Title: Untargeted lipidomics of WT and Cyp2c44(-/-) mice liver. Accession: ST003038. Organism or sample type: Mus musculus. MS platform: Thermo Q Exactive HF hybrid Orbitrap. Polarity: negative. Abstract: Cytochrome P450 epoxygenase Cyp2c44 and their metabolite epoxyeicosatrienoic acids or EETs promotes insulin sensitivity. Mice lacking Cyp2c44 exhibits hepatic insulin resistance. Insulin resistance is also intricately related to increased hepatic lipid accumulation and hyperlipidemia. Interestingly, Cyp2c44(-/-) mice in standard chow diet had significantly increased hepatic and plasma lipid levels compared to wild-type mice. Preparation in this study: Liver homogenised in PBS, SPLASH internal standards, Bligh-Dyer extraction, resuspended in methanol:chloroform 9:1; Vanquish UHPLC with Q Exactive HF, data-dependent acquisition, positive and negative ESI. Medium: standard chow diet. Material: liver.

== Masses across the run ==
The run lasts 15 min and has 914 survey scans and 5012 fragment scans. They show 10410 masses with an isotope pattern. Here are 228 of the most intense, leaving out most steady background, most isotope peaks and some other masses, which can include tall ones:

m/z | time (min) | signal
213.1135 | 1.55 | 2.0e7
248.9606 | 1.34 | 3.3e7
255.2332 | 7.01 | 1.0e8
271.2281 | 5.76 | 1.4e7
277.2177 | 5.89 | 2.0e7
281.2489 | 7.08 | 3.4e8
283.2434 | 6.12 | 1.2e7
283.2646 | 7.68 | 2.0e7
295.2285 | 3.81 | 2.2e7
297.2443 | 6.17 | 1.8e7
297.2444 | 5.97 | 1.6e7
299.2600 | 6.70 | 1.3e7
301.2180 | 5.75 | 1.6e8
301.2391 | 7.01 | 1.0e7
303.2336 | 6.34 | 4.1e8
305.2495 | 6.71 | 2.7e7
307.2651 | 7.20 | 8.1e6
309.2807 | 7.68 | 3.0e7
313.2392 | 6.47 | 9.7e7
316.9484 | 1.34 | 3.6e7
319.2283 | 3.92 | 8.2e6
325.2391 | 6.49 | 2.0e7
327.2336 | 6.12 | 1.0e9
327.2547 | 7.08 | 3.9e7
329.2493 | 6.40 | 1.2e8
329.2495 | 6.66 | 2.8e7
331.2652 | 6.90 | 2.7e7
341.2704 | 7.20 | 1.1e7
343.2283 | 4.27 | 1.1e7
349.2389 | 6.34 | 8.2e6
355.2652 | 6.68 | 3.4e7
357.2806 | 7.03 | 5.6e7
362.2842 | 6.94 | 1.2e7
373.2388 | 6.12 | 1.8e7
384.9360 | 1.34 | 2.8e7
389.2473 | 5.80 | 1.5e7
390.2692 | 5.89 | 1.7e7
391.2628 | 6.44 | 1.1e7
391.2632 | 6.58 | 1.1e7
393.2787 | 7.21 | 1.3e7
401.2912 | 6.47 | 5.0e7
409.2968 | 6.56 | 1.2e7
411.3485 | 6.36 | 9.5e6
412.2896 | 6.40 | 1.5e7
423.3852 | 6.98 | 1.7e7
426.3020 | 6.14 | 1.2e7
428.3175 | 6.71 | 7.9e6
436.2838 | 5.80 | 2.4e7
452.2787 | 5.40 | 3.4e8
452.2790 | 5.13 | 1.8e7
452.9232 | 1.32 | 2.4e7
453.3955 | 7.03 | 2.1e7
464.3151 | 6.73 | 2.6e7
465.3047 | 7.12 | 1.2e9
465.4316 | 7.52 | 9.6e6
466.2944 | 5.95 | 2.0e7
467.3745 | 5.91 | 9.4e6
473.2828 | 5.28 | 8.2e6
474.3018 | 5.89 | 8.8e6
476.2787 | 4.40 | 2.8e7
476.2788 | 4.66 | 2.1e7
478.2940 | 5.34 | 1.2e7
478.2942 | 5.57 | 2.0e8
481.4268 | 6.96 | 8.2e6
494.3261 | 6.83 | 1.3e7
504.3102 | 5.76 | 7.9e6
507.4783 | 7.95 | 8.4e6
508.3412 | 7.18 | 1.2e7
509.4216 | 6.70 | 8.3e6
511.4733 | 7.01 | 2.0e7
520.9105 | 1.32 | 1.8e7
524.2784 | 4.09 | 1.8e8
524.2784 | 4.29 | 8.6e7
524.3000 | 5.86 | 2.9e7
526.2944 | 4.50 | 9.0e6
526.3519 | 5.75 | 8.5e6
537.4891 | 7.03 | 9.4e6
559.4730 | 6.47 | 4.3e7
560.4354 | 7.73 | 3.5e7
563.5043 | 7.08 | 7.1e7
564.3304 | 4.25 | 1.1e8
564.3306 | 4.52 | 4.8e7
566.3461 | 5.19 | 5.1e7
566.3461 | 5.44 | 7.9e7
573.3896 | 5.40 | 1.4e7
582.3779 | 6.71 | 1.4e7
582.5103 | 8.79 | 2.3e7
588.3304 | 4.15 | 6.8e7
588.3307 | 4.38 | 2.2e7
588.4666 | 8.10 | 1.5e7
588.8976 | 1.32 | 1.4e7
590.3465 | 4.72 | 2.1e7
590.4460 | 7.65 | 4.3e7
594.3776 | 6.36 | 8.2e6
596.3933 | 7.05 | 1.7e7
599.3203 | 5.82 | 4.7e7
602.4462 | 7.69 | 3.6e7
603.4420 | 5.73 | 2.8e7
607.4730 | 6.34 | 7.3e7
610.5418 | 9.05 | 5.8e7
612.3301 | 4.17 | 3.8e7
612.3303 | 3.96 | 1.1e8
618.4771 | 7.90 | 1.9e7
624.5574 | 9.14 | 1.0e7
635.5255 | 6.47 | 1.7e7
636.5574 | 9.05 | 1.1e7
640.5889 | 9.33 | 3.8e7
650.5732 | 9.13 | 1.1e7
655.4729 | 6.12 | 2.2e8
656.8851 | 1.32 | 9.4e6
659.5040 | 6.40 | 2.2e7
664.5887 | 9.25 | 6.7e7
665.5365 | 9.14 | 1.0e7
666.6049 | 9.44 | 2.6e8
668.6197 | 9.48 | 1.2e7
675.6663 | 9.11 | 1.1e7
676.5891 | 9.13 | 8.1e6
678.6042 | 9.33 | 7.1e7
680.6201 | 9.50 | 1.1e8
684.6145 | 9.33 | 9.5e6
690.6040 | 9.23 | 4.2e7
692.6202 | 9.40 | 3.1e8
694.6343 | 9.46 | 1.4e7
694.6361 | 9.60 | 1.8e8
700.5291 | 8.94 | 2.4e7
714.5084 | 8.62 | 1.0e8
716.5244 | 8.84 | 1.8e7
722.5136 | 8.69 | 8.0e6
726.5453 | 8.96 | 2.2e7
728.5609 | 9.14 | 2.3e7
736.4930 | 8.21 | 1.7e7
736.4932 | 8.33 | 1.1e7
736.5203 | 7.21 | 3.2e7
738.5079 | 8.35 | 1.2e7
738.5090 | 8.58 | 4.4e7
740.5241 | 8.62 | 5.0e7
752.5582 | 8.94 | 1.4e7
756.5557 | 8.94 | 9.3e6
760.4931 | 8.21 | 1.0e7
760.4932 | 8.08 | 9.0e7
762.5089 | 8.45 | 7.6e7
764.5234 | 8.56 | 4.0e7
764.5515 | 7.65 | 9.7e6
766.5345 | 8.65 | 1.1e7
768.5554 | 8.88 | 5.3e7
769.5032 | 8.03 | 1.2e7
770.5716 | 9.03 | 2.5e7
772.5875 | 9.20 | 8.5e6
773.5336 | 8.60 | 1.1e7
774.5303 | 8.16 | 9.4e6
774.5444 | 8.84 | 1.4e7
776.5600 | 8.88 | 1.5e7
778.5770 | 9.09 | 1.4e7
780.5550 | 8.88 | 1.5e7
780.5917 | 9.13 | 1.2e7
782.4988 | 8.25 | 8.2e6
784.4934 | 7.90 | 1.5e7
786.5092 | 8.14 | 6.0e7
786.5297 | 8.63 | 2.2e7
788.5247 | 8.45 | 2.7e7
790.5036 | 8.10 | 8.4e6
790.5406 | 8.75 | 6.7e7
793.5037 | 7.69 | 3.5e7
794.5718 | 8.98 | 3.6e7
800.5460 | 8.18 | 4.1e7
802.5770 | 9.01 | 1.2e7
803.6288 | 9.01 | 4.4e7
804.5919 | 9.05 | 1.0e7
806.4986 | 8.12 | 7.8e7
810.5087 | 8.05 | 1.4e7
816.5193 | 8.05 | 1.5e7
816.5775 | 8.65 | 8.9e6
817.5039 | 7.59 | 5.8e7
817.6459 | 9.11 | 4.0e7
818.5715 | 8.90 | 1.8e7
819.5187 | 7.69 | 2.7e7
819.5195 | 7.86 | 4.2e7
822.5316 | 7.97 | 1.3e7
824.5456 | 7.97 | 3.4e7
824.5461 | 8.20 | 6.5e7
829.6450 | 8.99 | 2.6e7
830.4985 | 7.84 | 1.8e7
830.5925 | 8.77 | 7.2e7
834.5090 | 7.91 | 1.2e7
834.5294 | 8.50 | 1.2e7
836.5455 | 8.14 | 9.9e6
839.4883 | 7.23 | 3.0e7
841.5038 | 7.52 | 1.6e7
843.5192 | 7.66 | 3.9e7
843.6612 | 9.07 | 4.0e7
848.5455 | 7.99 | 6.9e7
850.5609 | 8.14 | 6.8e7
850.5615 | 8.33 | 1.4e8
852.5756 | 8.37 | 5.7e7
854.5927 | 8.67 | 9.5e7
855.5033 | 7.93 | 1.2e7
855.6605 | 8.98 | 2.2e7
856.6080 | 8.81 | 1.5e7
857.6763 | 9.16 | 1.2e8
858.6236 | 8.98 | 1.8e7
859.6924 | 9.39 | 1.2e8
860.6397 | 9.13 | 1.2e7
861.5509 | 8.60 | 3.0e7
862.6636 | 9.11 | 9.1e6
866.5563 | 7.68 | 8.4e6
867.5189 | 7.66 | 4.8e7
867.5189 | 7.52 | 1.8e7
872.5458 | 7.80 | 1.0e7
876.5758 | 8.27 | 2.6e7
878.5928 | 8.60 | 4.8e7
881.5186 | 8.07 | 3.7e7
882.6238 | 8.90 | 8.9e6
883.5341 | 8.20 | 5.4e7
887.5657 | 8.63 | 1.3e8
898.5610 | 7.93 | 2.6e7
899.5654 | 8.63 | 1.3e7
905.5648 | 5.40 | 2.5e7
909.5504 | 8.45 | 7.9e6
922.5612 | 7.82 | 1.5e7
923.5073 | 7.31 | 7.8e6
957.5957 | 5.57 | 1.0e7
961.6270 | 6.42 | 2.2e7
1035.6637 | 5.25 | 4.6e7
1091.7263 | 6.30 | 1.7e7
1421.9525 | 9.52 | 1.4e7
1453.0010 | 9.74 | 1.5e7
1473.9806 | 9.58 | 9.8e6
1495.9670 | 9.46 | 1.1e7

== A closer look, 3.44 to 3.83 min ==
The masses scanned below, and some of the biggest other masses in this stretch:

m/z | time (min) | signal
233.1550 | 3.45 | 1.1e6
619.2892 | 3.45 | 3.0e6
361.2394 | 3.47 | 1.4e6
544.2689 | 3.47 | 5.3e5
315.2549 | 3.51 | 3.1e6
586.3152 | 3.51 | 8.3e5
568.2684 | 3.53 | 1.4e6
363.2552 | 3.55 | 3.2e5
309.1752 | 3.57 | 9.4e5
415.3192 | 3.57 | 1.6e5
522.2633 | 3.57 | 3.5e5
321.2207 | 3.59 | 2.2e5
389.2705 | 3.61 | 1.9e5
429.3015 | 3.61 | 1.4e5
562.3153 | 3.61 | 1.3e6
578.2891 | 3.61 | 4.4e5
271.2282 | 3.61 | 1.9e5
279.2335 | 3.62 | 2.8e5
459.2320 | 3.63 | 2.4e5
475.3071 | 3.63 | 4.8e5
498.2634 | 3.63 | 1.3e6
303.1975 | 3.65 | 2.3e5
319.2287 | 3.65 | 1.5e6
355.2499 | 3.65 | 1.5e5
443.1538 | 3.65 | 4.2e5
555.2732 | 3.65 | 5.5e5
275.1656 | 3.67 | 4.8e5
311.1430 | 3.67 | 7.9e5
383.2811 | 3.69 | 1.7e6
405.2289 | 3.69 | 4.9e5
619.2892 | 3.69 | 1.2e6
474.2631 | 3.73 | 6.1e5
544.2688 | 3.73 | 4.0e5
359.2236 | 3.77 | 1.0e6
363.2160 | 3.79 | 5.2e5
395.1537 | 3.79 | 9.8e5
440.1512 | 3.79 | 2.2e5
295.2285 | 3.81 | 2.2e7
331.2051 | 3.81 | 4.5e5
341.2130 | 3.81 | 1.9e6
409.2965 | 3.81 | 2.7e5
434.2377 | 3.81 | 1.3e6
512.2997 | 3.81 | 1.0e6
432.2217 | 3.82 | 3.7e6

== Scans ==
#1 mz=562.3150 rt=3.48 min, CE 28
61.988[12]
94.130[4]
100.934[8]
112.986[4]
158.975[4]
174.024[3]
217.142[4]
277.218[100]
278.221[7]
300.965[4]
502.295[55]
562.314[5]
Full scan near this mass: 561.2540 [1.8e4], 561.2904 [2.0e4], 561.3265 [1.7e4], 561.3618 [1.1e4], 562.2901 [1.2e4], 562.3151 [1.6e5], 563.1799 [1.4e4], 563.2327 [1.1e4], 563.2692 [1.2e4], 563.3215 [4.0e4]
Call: Level 3: LPC 18:3 | C26H48NO7P | [M+HCOO]-.
Fragment ions: 562.314: precursor; 502.295: C25H45NO7P- (C2H4O2 lost); 277.218: C18H29O2-

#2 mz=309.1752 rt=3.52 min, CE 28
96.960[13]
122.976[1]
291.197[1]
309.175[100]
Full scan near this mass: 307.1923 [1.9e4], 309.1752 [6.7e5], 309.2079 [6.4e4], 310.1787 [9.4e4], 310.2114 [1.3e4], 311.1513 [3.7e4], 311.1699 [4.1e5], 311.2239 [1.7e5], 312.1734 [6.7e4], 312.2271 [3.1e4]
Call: C14H29O5S-; most likely C14H30O5S as [M-H]-. No structure assigned. Confidence 0.76.
Fragment ions: 309.175: precursor; 122.976: C2H3O4S- (C12H26O lost); 96.960: HO4S-

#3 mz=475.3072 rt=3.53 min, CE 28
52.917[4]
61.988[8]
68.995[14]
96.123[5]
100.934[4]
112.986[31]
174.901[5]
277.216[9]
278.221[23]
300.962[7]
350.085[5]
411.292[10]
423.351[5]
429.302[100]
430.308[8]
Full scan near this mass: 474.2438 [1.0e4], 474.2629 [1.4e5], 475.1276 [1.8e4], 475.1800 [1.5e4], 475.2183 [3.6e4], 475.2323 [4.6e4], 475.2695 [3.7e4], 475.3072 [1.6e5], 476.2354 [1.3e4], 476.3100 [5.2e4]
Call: The ion is C28H43O6-. Confidence 0.93.
Fragment ions: 429.302: C27H41O4- (CH2O2 lost); 411.292: C27H39O3- (CH2O2 + H2O lost)

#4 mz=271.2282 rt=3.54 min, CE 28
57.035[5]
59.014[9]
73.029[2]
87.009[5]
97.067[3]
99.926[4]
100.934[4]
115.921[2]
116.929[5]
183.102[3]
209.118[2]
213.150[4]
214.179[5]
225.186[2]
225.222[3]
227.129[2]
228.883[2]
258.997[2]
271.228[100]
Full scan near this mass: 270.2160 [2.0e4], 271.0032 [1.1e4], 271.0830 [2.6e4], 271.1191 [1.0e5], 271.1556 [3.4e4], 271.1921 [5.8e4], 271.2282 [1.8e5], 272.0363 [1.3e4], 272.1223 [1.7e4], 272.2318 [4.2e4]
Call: The ion is C16H31O3-. Confidence 0.92.
Fragment ions: 271.228: precursor; 225.222: C15H29O- (CH2O2 lost); 225.186: C14H25O2- (C2H6O lost); 213.150: C12H21O3- (C4H10 lost); 97.067: C6H9O- (C10H22O2 lost); 87.009: C3H3O3- (C13H28 lost); 73.029: C3H5O2- (C13H26O lost); 59.014: C2H3O2-; 57.035: C3H5O-

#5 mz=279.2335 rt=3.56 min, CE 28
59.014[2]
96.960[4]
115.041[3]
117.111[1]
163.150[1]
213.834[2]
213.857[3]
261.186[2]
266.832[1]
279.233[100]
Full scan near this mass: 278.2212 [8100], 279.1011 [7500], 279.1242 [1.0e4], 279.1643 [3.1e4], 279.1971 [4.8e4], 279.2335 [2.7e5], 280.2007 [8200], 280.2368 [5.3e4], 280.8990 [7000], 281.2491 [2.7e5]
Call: Best ion formula, uncertain: C18H31O2-.

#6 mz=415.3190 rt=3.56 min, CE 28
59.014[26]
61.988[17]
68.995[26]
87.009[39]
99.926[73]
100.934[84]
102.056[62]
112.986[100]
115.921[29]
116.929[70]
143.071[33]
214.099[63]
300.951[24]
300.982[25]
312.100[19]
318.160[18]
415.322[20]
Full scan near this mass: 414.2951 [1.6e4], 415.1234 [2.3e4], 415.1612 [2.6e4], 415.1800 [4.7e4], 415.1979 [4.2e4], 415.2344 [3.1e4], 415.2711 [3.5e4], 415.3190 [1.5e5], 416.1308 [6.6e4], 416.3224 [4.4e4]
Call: Small ions: 143.071 C7H11O3-, 102.056 C4H8NO2-, 87.009 C3H3O3-, 59.014 C2H3O2-. The spectrum may be mixed.

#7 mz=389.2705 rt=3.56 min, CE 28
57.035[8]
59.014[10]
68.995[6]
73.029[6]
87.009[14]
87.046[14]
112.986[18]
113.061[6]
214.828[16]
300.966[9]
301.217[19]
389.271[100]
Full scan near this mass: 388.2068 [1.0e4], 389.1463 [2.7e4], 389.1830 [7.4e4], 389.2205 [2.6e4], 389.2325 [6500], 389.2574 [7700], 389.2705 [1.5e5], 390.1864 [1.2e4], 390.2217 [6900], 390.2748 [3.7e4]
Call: Best ion formula, uncertain: C24H37O4-. Confidence 0.58.
Fragment ions: 389.271: precursor; 301.217: C20H29O2- (C4H8O2 lost); 113.061: C6H9O2-; 87.046: C4H7O2-; 87.009: C3H3O3-; 59.014: C2H3O2-; 57.035: C3H5O-
Structure candidates for C24H38O4 [M-H]-, most likely first: CC(C)C1=CC2=CCC3C(C)(C(=O)OCCOCCO)CCCC3(C)C2CC1: 0.04; CCCC(=O)OC1CCC(C)(C(=O)O)C2CCC34CC(C)C(CCC3C12C)C4: 0.04; CC(=CCOC(=O)C(C)C)CCC1C(C(=O)O)=CCC2C(C)(C)CCCC12C: 0.04; other: 0.88

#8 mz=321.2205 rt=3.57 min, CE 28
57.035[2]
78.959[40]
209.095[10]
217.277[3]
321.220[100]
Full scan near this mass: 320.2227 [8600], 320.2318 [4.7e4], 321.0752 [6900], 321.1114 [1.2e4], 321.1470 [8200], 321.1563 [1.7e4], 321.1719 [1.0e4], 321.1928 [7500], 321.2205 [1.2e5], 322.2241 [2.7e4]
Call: Tentatively Bis(2-ethylhexyl) phosphate, CCCCC(CC)COP(=O)(O)OCC(CC)CCCC or a related isomer (C16H35O4P, [M-H]-). Confidence 0.62. Likely class: Organic phosphoric acids and derivatives.
Fragment ions: 321.220: precursor; 209.095: C8H18O4P- (C8H16 lost); 78.959: O3P-; 57.035: C3H5O-
Structure candidates for C16H35O4P [M-H]-, most likely first: Bis(2-ethylhexyl) phosphate, CCCCC(CC)COP(=O)(O)OCC(CC)CCCC: 0.41; hexadecyl dihydrogen phosphate, CCCCCCCCCCCCCCCCOP(=O)(O)O: 0.17; dioctyl hydrogen phosphate, CCCCCCCCOP(=O)(O)OCCCCCCCC: 0.09; other: 0.33

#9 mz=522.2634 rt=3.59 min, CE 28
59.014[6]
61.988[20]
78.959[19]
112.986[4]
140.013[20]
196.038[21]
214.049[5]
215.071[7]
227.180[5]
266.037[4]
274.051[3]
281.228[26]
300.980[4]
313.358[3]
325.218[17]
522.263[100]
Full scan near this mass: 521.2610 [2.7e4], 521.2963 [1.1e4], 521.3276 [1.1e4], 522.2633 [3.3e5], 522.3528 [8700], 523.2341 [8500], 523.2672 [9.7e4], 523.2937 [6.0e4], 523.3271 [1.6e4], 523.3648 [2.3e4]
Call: Best ion formula, uncertain: C27H41NO7P-. Confidence 0.83. Likely class: Glycerophospholipids.
Fragment ions: 522.263: precursor; 325.218: C22H29O2- (C5H12NO5P lost); 281.228: C21H29-; 227.180: C17H23-; 215.071: C13H11O3-; 214.049: C5H13NO6P-; 196.038: C5H11NO5P-; 140.013: C2H7NO4P-; 78.959: O3P-; 59.014: C2H3O2-

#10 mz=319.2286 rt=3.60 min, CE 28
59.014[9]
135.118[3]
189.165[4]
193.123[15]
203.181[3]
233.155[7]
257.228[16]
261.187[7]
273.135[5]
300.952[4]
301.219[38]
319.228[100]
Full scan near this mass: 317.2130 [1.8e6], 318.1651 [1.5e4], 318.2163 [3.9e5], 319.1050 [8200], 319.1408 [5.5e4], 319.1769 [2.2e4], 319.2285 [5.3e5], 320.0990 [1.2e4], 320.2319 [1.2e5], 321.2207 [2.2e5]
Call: C20H31O3-; most likely C20H32O3 as [M-H]-. No structure assigned. Confidence 0.98. Likely class: Fatty Acyls.
Fragment ions: 319.228: precursor; 301.219: C20H29O2- (H2O lost); 261.187: C17H25O2- (C3H6O lost); 257.228: C19H29- (CH2O3 lost); 233.155: C15H21O2- (C5H10O lost); 203.181: C15H23- (C5H8O3 lost); 193.123: C12H17O2- (C8H14O lost); 189.165: C14H21- (C6H10O3 lost); 135.118: C10H15- (C10H16O3 lost); 59.014: C2H3O2-

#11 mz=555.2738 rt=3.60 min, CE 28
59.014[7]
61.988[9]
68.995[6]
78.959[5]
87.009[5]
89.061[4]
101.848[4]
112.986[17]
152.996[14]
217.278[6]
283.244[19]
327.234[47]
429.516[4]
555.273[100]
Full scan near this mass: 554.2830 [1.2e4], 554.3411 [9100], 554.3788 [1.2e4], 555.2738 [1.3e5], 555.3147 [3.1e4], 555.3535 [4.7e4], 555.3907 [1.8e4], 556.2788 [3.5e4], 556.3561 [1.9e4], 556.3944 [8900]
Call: The ion is C28H44O9P-. Confidence 0.99. Likely class: Glycerophospholipids.
Fragment ions: 555.273: precursor; 327.234: C22H31O2-; 283.244: C21H31-; 152.996: C3H6O5P-; 89.061: C4H9O2-; 87.009: C3H3O3-; 78.959: O3P-; 59.014: C2H3O2-

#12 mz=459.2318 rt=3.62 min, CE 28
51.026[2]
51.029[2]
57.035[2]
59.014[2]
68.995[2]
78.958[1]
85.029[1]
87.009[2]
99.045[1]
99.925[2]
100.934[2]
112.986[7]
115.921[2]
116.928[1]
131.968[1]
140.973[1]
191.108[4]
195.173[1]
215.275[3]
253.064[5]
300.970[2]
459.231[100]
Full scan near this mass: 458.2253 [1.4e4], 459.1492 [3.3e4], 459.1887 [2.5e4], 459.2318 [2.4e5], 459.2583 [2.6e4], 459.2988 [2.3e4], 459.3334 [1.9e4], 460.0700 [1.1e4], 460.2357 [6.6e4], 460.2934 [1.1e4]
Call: Small ions: 99.045 C5H7O2-, 87.009 C3H3O3-, 85.029 C4H5O2-, 59.014 C2H3O2-, 57.035 C3H5O-.

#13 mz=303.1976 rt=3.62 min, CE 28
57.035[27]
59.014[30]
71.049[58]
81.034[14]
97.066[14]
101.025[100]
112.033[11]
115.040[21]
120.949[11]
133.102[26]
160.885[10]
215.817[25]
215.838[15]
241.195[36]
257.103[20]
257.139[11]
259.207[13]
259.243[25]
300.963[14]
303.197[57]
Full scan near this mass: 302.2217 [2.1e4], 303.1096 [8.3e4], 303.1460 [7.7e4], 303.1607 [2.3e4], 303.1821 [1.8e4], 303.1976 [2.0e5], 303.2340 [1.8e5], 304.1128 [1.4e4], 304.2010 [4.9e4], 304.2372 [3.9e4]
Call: Best ion formula, uncertain: C19H27O3-. Confidence 0.88. The spectrum may be mixed.
Fragment ions: 303.197: precursor; 259.207: C18H27O- (CO2 lost); 133.102: C10H13- (C9H14O3 lost); 115.040: C5H7O3- (C14H20 lost); 101.025: C4H5O3-; 97.066: C6H9O-; 81.034: C5H5O-; 71.049: C4H7O-; 59.014: C2H3O2-; 57.035: C3H5O-

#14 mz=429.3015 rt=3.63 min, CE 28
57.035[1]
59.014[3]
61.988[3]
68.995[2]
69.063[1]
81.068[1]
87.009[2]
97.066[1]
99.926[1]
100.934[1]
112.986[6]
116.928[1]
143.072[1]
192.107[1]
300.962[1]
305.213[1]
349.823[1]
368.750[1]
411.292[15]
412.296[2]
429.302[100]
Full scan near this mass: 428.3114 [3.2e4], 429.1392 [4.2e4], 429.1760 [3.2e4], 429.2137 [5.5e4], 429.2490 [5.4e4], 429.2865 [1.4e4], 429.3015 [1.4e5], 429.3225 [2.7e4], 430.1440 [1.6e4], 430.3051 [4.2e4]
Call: The ion is C27H41O4-. Confidence 1.00. Likely class: Steroids and steroid derivatives.
Fragment ions: 429.302: precursor; 411.292: C27H39O3- (H2O lost); 305.213: C19H29O3- (C8H12O lost); 143.072: C7H11O3-; 97.066: C6H9O-; 87.009: C3H3O3-; 59.014: C2H3O2-; 57.035: C3H5O-

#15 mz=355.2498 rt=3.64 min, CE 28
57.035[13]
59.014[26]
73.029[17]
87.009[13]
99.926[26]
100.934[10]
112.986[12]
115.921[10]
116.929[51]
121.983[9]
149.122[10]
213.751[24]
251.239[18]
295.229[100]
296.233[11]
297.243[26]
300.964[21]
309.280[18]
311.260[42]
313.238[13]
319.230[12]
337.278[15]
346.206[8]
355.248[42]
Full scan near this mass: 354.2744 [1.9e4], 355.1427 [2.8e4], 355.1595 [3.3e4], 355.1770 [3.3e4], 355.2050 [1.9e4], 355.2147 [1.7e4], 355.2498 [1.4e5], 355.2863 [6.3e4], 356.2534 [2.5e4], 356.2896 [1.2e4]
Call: The ion is C20H35O5-. This ion alone may not settle the call. Confidence 0.92.
Fragment ions: 355.248: precursor; 319.230: C20H31O3- (2 H2O lost); 313.238: C18H33O4- (C2H2O lost); 311.260: C19H35O3- (CO2 lost); 297.243: C18H33O3- (C2H2O2 lost); 295.229: C18H31O3- (C2H4O2 lost); 251.239: C17H31O- (C3H4O4 lost); 87.009: C3H3O3-; 73.029: C3H5O2-; 59.014: C2H3O2-; 57.035: C3H5O-

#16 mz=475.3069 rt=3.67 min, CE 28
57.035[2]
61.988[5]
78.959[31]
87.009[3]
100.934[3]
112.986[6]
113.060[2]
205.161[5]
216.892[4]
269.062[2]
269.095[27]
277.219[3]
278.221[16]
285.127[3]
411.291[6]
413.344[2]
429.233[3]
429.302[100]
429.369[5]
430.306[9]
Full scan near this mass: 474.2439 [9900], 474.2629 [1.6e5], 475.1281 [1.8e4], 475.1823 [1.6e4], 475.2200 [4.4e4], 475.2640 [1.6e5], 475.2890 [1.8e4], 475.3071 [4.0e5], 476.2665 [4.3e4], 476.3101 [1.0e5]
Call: Best ion formula, uncertain: C28H43O6-. Confidence 0.88.
Fragment ions: 429.302: C27H41O4- (CH2O2 lost); 411.291: C27H39O3- (CH2O2 + H2O lost); 205.161: C14H21O-

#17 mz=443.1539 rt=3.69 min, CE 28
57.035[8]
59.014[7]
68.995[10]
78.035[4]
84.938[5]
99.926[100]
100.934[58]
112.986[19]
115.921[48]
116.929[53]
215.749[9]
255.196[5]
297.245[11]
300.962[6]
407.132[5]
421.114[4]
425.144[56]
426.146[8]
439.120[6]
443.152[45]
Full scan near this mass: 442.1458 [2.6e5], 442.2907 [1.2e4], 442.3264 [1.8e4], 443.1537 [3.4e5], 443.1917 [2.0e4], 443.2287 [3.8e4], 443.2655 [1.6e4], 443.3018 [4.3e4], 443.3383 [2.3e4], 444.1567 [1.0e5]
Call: Best ion formula, uncertain: C18H26F3O9-. This ion alone may not settle the call. Some main peaks are unassigned, so the spectrum may be mixed.

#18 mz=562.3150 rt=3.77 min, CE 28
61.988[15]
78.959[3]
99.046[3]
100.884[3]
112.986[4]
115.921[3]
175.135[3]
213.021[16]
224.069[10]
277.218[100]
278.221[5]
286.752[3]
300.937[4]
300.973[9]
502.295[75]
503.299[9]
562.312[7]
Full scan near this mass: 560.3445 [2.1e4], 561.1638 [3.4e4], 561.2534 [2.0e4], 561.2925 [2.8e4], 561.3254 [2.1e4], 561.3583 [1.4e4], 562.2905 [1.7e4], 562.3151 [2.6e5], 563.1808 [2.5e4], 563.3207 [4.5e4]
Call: [M+HCOO]- of LPC 18:3, C26H48NO7P (rule-based lipid annotation).
Fragment ions: 562.312: precursor; 502.295: C25H45NO7P- (C2H4O2 lost); 277.218: C18H29O2-; 224.069: C7H15NO5P-

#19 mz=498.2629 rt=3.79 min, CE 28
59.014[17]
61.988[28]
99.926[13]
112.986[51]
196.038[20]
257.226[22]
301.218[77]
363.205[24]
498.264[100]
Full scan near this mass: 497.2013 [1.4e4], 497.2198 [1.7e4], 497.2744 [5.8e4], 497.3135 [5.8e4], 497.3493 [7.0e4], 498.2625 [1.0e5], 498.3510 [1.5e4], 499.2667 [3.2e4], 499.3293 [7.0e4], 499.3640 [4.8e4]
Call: LPE 20:5, C25H42NO7P, [M-H]-; lysophosphatidylethanolamine by its class-specific fragments.
Fragment ions: 498.264: precursor; 301.218: C20H29O2- (C5H12NO5P lost); 196.038: C5H11NO5P-; 59.014: C2H3O2-

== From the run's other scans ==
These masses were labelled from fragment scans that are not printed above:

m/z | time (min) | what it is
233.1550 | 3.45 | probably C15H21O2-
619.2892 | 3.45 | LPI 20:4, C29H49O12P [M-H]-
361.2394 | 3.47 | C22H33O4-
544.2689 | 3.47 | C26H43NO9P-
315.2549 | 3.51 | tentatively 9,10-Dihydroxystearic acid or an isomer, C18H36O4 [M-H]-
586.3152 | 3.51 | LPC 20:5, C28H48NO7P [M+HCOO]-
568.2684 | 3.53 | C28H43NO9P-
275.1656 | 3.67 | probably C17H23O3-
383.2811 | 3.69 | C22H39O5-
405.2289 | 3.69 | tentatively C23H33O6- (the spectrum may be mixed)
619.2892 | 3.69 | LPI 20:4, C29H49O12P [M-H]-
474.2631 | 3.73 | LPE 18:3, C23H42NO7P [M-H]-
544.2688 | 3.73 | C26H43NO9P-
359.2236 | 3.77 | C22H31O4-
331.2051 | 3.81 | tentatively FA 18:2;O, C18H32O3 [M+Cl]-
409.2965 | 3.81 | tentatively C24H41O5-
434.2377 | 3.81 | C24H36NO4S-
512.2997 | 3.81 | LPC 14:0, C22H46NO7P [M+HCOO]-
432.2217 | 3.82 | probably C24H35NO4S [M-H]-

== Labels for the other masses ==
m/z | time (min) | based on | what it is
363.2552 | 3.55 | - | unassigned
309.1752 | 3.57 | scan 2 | probably C14H30O5S [M-H]-
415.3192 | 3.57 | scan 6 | unassigned
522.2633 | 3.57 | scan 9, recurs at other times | tentatively C27H41NO7P- (perhaps background, or a peak's tail)
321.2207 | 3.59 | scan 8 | tentatively Bis(2-ethylhexyl) phosphate or an isomer, C16H35O4P [M-H]-, usually a lab contaminant
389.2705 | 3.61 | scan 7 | tentatively C24H37O4-
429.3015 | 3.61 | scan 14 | C27H41O4-
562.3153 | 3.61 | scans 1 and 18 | LPC 18:3, C26H48NO7P [M+HCOO]-
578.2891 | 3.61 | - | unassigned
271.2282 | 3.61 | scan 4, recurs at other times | C16H31O3- (perhaps background, or a peak's tail)
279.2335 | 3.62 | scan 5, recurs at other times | tentatively C18H31O2- (perhaps background, or a peak's tail)
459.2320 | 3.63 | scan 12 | unassigned
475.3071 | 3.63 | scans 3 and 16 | C28H43O6-
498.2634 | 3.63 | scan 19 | LPE 20:5, C25H42NO7P [M-H]-
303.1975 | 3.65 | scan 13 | tentatively C19H27O3- (the spectrum may be mixed)
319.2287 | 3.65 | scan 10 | probably C20H32O3 [M-H]-
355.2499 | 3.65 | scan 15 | probably C20H35O5-
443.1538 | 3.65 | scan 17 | tentatively C18H26F3O9- (the spectrum may be mixed)
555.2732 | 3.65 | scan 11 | C28H44O9P-
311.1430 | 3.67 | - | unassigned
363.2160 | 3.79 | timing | probably [M-H+HCOONa]- of the molecule that gives 331.2051 (tentatively FA 18:2;O)
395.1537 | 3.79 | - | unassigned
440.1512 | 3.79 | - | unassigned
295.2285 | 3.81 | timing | probably [M-H]- of the molecule that gives 331.2051 (tentatively FA 18:2;O)
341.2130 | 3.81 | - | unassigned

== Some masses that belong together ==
- At 3.81 min, 3 masses probably come from one molecule, tentatively FA 18:2;O (C18H32O3): 331.2051 [M+Cl]-, 295.2285 [M-H]- and 363.2160 [M-H+HCOONa]-.